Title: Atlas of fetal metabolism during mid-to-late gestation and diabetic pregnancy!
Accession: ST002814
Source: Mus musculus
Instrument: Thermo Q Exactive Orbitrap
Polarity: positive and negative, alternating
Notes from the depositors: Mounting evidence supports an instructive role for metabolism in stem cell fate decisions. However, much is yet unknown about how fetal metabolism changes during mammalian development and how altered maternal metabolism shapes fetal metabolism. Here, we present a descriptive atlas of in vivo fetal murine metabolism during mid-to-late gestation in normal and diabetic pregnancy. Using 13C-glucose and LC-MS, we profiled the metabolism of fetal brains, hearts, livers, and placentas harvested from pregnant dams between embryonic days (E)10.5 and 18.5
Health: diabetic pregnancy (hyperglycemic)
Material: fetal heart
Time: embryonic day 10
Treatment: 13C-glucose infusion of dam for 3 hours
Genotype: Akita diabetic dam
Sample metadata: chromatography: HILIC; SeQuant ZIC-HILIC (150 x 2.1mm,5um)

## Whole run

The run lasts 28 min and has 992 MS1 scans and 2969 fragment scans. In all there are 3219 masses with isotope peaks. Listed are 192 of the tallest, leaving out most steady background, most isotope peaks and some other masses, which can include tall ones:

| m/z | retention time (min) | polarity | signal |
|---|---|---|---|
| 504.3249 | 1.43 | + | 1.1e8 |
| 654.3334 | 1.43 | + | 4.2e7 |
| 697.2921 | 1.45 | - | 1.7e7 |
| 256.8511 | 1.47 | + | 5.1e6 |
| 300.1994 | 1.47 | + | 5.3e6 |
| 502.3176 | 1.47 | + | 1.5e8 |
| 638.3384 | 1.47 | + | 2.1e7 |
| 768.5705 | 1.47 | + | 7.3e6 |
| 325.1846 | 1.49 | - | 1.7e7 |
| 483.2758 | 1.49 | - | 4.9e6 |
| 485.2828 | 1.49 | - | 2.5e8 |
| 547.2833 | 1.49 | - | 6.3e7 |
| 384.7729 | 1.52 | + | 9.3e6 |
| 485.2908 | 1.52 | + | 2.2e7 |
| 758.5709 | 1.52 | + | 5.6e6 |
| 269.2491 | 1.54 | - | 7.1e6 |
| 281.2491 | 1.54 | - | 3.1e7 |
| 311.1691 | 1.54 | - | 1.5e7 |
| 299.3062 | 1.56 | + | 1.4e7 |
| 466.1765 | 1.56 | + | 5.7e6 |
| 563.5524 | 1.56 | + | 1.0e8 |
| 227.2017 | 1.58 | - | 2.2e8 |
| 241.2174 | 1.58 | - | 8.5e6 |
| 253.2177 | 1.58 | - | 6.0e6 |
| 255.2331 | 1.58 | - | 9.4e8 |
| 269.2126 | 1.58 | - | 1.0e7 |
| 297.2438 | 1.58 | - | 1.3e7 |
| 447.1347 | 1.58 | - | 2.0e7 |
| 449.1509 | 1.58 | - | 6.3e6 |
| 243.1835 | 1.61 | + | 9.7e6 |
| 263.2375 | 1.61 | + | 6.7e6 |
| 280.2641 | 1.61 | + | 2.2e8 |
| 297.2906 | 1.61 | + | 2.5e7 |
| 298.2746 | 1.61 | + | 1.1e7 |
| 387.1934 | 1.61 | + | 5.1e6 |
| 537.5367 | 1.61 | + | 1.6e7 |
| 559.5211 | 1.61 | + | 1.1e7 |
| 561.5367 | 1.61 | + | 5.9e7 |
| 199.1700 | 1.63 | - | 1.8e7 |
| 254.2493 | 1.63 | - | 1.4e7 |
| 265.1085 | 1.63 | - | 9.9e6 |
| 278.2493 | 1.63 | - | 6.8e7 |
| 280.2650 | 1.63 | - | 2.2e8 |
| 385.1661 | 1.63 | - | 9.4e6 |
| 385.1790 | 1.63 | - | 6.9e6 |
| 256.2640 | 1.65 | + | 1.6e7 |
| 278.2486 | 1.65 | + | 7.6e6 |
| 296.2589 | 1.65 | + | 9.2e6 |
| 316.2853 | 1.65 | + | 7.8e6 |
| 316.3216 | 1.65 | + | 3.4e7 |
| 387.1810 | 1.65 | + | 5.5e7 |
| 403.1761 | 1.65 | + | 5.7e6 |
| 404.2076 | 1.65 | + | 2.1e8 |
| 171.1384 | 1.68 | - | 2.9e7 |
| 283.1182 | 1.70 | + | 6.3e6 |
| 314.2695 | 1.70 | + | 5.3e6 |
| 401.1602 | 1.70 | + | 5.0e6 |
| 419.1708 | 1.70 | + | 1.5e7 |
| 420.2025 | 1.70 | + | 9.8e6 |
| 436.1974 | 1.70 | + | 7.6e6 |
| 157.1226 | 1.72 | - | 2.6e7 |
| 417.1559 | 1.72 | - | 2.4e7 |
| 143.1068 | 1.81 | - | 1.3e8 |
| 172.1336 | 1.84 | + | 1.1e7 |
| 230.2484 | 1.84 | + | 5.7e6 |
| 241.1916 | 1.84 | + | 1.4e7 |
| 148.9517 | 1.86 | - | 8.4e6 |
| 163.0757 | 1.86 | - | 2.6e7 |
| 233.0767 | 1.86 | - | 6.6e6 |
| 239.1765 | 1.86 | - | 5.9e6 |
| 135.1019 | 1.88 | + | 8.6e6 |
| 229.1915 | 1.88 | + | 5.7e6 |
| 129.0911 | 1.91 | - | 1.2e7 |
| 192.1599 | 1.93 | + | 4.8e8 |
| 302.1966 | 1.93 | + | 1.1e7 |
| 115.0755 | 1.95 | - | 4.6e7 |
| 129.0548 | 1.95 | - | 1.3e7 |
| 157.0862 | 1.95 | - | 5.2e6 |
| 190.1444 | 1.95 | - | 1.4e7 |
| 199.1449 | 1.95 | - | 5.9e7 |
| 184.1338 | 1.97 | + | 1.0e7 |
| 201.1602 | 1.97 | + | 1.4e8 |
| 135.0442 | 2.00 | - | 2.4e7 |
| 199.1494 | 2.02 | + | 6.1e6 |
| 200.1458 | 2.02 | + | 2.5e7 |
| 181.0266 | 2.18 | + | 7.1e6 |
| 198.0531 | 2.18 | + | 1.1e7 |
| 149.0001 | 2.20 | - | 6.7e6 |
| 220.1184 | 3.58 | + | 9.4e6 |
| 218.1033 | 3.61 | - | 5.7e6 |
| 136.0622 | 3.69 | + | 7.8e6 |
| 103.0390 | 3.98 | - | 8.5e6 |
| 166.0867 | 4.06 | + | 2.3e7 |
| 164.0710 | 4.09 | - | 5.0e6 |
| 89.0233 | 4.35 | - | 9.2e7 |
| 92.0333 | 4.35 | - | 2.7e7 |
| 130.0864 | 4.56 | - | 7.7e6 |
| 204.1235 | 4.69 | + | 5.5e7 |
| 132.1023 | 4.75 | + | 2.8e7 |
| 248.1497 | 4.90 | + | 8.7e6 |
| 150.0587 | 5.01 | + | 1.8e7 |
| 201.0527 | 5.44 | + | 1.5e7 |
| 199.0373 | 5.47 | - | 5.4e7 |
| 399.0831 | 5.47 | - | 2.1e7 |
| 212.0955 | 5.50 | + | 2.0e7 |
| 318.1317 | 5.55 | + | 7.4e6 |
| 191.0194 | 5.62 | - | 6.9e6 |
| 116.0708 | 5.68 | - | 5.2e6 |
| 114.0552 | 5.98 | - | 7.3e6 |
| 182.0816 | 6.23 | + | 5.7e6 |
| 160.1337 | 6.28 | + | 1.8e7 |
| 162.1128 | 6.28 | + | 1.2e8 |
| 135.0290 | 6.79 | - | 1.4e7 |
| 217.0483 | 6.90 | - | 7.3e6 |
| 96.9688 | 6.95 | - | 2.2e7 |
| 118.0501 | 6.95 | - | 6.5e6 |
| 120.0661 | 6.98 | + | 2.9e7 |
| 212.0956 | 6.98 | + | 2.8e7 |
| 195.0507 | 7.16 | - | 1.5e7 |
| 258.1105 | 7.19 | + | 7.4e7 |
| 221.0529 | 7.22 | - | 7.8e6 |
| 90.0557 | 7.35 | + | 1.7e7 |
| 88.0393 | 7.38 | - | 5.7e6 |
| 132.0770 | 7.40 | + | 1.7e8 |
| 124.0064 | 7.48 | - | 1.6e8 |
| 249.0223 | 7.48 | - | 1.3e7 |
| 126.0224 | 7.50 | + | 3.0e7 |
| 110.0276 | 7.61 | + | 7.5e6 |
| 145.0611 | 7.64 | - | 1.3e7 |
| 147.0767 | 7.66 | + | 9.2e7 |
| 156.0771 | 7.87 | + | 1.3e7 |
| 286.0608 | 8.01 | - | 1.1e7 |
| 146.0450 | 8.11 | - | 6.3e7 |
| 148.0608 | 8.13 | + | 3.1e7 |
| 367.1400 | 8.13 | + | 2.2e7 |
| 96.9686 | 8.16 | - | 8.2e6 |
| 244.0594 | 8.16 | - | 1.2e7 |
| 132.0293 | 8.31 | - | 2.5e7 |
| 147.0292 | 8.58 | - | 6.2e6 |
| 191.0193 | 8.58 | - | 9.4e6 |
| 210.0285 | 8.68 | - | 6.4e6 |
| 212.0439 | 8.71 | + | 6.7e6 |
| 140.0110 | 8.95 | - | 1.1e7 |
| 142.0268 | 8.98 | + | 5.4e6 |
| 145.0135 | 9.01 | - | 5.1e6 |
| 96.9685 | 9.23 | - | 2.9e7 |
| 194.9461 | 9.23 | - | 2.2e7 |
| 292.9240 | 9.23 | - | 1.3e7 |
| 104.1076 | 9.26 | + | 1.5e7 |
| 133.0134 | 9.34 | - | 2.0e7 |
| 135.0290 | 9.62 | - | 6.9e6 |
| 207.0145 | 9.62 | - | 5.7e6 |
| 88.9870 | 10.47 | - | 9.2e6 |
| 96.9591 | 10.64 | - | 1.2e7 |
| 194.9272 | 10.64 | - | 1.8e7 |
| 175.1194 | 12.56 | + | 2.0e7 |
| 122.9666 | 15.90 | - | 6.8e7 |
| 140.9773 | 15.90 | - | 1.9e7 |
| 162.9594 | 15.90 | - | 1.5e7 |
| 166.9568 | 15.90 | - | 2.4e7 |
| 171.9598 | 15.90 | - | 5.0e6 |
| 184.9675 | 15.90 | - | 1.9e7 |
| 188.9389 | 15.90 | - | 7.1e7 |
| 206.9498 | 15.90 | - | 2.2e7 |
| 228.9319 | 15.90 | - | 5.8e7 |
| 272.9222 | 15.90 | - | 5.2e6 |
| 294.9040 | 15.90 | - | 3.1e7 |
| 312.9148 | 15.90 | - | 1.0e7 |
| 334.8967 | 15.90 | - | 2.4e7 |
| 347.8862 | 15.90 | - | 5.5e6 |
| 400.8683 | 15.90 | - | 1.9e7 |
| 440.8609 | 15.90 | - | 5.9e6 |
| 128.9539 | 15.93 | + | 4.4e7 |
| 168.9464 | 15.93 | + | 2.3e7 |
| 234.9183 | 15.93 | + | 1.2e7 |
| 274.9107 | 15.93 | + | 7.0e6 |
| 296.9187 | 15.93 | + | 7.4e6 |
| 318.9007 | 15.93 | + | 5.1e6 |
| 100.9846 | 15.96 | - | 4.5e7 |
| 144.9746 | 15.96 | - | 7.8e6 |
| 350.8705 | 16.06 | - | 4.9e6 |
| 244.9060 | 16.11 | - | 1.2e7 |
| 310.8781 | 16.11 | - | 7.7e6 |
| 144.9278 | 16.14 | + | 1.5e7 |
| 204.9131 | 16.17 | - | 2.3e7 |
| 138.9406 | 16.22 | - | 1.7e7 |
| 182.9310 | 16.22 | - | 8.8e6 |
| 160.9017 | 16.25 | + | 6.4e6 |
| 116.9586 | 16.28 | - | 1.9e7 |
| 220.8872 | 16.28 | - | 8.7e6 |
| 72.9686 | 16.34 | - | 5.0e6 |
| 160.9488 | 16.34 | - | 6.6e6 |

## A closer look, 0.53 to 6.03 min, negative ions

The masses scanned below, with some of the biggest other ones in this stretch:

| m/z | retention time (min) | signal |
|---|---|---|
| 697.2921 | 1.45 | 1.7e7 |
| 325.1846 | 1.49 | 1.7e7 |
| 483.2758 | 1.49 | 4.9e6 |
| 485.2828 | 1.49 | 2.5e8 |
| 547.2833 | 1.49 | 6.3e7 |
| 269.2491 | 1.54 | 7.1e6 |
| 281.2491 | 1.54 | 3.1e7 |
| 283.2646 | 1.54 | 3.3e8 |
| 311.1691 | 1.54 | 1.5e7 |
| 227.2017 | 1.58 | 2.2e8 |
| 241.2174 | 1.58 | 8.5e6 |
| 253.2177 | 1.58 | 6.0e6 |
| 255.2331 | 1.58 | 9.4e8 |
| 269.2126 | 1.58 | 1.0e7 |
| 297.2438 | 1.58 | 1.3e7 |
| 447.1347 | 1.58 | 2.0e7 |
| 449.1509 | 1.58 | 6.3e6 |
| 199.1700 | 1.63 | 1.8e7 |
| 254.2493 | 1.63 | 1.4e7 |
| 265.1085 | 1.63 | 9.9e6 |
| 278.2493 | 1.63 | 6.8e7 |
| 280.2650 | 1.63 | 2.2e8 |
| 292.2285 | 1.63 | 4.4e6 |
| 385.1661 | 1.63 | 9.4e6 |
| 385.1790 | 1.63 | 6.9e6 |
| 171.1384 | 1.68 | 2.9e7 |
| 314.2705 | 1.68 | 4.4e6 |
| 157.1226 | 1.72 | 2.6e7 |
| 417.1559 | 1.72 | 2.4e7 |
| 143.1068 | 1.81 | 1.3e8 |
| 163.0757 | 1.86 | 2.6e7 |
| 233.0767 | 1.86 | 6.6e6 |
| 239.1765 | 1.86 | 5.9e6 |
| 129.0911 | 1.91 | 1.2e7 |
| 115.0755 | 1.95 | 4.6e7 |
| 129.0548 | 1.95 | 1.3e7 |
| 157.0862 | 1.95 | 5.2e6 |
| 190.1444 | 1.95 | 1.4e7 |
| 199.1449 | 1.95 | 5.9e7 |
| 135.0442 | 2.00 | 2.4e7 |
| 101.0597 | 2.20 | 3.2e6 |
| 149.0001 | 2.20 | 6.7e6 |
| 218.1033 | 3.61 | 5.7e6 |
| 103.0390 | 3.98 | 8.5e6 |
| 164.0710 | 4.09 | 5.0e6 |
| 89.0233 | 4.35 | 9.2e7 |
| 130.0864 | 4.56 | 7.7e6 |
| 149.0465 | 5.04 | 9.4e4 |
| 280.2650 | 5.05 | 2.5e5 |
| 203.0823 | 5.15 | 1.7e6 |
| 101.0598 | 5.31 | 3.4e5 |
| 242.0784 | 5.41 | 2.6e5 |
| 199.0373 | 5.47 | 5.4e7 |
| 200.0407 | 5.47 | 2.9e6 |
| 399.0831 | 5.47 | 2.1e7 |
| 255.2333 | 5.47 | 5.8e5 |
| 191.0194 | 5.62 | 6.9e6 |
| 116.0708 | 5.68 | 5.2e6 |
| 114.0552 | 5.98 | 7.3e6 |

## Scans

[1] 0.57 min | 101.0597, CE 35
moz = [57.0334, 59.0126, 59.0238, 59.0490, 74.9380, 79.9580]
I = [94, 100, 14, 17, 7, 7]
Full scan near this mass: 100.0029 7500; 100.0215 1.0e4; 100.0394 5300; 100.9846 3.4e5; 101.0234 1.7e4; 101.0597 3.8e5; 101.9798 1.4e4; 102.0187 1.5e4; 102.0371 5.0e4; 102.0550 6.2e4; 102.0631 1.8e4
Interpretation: Losses from the precursor: C3H6 to 59.0126. Formula: undetermined. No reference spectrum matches. The spectrum may be mixed.

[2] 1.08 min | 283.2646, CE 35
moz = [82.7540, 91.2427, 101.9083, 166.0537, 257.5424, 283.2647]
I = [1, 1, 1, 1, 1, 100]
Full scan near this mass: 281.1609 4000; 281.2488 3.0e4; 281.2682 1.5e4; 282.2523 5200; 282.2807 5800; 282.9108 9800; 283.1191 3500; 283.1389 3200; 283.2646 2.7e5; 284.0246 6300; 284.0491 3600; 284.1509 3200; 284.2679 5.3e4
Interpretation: The ion is C18H35O2-. This scan alone may not settle the call.

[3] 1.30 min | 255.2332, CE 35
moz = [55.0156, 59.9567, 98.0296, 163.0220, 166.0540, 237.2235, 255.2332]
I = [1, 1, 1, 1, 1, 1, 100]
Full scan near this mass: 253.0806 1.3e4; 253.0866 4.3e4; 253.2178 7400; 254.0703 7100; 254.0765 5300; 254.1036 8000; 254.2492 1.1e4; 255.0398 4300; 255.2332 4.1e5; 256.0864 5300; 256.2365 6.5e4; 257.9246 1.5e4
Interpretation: Tentative composition C16H31O2-.

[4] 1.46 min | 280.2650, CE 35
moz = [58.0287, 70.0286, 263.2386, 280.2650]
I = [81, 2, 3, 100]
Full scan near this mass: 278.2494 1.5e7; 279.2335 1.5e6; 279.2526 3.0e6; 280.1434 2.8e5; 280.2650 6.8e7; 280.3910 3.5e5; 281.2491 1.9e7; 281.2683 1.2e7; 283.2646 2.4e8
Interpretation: The ion is C18H34NO-.

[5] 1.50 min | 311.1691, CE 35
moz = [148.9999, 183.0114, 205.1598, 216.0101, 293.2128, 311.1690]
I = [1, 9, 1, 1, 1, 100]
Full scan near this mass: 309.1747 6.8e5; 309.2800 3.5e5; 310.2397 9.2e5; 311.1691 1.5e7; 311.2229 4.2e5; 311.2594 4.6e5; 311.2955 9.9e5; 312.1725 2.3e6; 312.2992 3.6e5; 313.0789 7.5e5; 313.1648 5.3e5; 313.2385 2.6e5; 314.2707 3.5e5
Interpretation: Likely formula C17H28O3S ([M-H]-, ion C17H27O3S-).

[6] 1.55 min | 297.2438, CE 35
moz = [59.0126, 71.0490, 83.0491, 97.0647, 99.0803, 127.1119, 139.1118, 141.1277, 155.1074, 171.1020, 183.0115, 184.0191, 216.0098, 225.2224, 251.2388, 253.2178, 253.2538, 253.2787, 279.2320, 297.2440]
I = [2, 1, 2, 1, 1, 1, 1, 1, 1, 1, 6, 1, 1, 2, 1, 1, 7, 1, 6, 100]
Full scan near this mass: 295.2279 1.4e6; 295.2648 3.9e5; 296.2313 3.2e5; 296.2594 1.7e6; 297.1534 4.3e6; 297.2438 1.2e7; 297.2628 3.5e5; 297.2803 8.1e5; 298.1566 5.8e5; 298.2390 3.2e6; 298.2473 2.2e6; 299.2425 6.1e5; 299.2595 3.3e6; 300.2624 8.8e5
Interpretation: Tentative composition C18H33O3-.

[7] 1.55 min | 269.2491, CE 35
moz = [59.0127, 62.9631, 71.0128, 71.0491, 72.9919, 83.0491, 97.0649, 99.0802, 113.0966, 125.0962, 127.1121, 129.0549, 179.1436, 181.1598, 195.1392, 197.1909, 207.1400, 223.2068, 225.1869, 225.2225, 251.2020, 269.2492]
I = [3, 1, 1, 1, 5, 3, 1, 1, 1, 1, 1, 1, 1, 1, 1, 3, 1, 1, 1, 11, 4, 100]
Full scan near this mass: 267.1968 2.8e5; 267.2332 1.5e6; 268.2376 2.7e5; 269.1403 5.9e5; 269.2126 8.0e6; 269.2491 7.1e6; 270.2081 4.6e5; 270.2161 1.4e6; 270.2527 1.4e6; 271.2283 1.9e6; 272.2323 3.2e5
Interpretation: The ion is C17H33O2-. This scan alone may not settle the call. The spectrum may be mixed.

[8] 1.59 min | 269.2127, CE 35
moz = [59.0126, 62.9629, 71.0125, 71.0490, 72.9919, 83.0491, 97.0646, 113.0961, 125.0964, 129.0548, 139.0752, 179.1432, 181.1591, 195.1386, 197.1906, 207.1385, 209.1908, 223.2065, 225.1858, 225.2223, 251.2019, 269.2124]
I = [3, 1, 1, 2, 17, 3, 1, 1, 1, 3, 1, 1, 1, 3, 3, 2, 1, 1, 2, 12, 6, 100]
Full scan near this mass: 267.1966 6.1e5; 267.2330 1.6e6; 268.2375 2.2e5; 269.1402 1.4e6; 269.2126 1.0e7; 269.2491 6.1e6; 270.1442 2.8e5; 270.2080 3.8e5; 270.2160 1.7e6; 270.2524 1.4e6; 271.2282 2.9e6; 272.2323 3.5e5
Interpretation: Tentative composition C16H29O3-.

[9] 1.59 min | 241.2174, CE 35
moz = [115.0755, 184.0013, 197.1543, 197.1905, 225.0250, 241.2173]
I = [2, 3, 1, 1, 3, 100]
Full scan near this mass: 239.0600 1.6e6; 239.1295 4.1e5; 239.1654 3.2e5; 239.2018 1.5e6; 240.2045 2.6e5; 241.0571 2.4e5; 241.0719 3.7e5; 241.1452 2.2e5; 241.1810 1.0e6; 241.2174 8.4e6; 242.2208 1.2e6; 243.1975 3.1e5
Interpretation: The ion is C15H29O2-. This scan alone may not settle the call.

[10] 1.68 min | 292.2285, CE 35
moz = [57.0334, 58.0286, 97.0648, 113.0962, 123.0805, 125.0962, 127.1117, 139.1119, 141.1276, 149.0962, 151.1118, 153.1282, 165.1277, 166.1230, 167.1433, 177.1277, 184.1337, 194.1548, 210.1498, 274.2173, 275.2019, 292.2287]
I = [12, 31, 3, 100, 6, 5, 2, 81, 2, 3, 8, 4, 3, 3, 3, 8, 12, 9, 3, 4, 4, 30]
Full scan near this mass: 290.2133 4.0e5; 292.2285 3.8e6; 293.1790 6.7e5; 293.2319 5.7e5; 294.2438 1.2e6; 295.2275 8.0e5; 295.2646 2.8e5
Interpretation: The ion is C18H30NO2-.

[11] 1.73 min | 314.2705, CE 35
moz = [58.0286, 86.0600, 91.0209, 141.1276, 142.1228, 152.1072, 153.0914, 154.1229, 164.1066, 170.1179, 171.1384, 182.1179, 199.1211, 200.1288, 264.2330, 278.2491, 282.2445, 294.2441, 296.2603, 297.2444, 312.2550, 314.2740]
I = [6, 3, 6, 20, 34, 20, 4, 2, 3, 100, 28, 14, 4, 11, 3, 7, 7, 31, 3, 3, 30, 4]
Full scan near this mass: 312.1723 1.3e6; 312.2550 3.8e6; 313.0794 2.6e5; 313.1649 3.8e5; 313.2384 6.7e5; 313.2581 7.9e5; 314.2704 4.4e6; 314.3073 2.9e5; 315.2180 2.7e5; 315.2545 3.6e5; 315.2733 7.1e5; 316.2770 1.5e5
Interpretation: The ion is C18H36NO3-.

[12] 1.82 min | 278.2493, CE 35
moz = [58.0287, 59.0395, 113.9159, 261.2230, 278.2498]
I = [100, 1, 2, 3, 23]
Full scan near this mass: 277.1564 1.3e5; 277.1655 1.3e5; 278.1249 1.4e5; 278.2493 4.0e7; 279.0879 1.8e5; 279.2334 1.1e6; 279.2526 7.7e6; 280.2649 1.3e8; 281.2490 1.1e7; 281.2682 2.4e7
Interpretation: Likely formula C18H33NO ([M-H]-, ion C18H32NO-).

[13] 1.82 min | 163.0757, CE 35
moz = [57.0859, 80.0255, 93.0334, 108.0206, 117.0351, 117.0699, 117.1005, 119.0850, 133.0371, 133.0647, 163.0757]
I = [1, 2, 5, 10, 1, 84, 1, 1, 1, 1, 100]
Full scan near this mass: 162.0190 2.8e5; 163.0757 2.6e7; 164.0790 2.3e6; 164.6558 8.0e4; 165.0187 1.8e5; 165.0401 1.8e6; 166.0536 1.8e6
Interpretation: Losses from the precursor: CH2O2 to 117.0699. Fragments with one fitting formula: 108.0206 C4H2N3O-. Formula: undetermined. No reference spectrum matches.

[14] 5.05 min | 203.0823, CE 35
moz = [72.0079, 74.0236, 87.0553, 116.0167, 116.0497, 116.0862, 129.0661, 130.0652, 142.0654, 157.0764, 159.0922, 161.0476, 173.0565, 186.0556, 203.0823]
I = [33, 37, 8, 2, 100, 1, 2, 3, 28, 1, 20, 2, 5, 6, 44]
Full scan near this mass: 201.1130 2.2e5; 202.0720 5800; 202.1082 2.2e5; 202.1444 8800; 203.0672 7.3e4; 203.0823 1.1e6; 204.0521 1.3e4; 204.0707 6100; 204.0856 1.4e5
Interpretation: Tentative composition C11H11N2O2-. The call may need more than this one scan.

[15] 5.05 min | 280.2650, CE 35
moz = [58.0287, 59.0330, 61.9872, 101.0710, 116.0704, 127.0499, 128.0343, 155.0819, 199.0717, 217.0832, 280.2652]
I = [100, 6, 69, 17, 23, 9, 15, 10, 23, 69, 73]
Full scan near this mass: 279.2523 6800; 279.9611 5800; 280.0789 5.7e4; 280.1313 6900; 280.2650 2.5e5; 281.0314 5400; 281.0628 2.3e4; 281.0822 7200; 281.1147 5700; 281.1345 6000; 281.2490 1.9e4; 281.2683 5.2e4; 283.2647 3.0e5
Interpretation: Tentative composition C18H34NO-. This scan alone may not settle the call. Some main peaks are unassigned, so the spectrum may be mixed.

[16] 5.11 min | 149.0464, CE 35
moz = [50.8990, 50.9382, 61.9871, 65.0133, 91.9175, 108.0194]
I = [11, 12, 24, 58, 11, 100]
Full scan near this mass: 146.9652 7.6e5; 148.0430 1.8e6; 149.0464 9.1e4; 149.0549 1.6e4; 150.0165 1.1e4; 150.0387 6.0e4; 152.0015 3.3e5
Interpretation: Tentative composition C5H9O5-. This scan alone may not settle the call. Some main peaks are unassigned, so the spectrum may be mixed.

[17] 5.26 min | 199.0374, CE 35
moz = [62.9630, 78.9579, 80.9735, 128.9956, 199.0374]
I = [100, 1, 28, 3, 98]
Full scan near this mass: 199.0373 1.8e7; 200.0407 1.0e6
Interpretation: Tentative composition C5H12O6P-.

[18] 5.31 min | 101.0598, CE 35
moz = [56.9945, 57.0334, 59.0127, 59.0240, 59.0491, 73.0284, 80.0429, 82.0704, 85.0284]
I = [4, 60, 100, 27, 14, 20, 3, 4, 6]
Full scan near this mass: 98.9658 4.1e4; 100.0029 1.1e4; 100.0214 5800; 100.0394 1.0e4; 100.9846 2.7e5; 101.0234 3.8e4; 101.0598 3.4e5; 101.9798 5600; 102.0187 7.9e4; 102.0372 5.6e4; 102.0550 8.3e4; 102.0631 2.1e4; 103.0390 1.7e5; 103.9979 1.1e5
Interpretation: Losses from the precursor: C2H4 to 73.0284, C2H2O to 59.0491, C3H6 to 59.0127. Formula: undetermined. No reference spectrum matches.

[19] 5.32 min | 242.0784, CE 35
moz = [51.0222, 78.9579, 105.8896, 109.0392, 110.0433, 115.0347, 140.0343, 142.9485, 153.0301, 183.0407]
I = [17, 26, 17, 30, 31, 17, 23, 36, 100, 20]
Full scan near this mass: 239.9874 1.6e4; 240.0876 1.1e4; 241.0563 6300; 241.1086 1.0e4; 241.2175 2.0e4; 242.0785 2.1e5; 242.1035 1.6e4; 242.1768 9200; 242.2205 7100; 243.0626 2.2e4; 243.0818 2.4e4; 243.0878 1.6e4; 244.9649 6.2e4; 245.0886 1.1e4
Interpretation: The ion is C9H12N3O5-. This scan alone may not settle the call.

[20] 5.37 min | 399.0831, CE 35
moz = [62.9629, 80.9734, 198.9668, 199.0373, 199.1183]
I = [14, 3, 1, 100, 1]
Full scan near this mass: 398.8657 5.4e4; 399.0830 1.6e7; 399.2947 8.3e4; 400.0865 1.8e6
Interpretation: The ion at 199.0373 would be the monomer if this is a proton-bound dimer. Formula: undetermined. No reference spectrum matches.

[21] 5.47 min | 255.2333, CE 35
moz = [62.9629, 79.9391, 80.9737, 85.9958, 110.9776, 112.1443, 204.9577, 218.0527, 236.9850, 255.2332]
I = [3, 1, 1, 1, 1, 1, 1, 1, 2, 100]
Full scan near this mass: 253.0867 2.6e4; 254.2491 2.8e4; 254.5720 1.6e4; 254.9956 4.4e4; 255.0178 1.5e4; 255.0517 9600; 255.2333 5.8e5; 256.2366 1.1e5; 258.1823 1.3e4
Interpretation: Tentative composition C16H31O2-.

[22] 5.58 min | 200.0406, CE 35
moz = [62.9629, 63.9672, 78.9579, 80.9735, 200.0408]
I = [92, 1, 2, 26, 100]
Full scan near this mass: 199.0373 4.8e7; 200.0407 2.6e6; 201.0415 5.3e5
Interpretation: Reads as inorganic or metal-containing ion.

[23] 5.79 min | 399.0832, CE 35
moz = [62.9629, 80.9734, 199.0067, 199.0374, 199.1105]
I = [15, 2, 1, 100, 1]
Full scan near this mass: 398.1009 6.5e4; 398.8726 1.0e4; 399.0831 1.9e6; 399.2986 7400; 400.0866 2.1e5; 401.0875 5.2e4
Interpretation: The ion at 199.0374 would be the monomer if this is a proton-bound dimer. Ranked ion formulas (unconfirmed): C12H20N2O11P- 0.24. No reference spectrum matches.

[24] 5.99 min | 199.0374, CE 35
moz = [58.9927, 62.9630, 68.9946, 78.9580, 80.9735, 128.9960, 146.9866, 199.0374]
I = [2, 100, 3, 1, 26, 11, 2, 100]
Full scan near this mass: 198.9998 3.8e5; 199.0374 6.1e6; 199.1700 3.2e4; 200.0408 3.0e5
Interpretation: Tentative composition C5H12O6P-.

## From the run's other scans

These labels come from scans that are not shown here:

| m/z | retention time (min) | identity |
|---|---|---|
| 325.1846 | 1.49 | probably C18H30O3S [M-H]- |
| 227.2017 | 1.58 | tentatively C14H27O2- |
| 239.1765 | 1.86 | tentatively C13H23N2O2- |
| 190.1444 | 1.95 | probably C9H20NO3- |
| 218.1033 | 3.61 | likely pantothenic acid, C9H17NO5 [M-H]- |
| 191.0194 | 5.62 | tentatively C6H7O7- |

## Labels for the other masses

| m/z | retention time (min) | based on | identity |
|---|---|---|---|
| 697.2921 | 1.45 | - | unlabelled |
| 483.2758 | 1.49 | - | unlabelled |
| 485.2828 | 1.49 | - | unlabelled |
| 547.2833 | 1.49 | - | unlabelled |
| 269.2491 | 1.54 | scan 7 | probably C17H33O2- (the spectrum may be mixed) |
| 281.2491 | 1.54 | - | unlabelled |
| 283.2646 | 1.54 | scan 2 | probably C18H35O2- |
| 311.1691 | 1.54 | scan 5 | probably C17H28O3S [M-H]- |
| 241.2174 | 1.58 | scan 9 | probably C15H29O2- |
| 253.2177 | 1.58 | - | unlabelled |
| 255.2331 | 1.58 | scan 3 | tentatively C16H31O2- |
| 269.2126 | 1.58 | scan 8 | tentatively C16H29O3- |
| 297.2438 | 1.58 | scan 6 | tentatively C18H33O3- |
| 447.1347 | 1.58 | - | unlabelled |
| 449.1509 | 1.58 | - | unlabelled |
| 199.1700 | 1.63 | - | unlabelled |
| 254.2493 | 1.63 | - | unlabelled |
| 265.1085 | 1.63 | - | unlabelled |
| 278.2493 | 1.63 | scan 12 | probably C18H33NO [M-H]- |
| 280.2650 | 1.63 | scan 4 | probably C18H34NO- |
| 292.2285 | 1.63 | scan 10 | probably C18H30NO2- |
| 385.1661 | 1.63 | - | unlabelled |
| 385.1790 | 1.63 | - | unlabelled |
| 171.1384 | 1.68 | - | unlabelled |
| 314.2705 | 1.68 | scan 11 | probably C18H36NO3- |
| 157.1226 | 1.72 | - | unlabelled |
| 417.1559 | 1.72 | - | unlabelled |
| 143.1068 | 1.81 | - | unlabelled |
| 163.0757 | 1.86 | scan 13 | unlabelled |
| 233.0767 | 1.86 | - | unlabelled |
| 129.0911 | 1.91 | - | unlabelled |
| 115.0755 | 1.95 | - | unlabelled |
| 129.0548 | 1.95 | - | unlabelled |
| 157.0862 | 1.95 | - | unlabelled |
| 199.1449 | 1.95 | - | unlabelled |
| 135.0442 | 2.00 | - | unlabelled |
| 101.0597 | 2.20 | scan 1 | unlabelled |
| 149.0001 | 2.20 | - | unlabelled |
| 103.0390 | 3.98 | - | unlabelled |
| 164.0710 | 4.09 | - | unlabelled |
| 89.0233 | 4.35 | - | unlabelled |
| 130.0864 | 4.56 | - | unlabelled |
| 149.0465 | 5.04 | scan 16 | tentatively C5H9O5- (the spectrum may be mixed) |
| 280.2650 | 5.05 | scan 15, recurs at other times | tentatively C18H34NO- (the spectrum may be mixed) (perhaps background, or a peak's tail) |
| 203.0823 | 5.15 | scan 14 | tentatively C11H11N2O2- |
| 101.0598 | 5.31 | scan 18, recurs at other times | unlabelled (perhaps background, or a peak's tail) |
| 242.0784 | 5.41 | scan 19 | probably C9H12N3O5- |
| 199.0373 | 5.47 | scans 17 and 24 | tentatively C5H12O6P- |
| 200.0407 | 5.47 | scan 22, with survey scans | probably an isotope peak of 199.0373 |
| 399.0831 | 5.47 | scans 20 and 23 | unlabelled |
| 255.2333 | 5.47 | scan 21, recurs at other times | tentatively C16H31O2- (perhaps background, or a peak's tail) |
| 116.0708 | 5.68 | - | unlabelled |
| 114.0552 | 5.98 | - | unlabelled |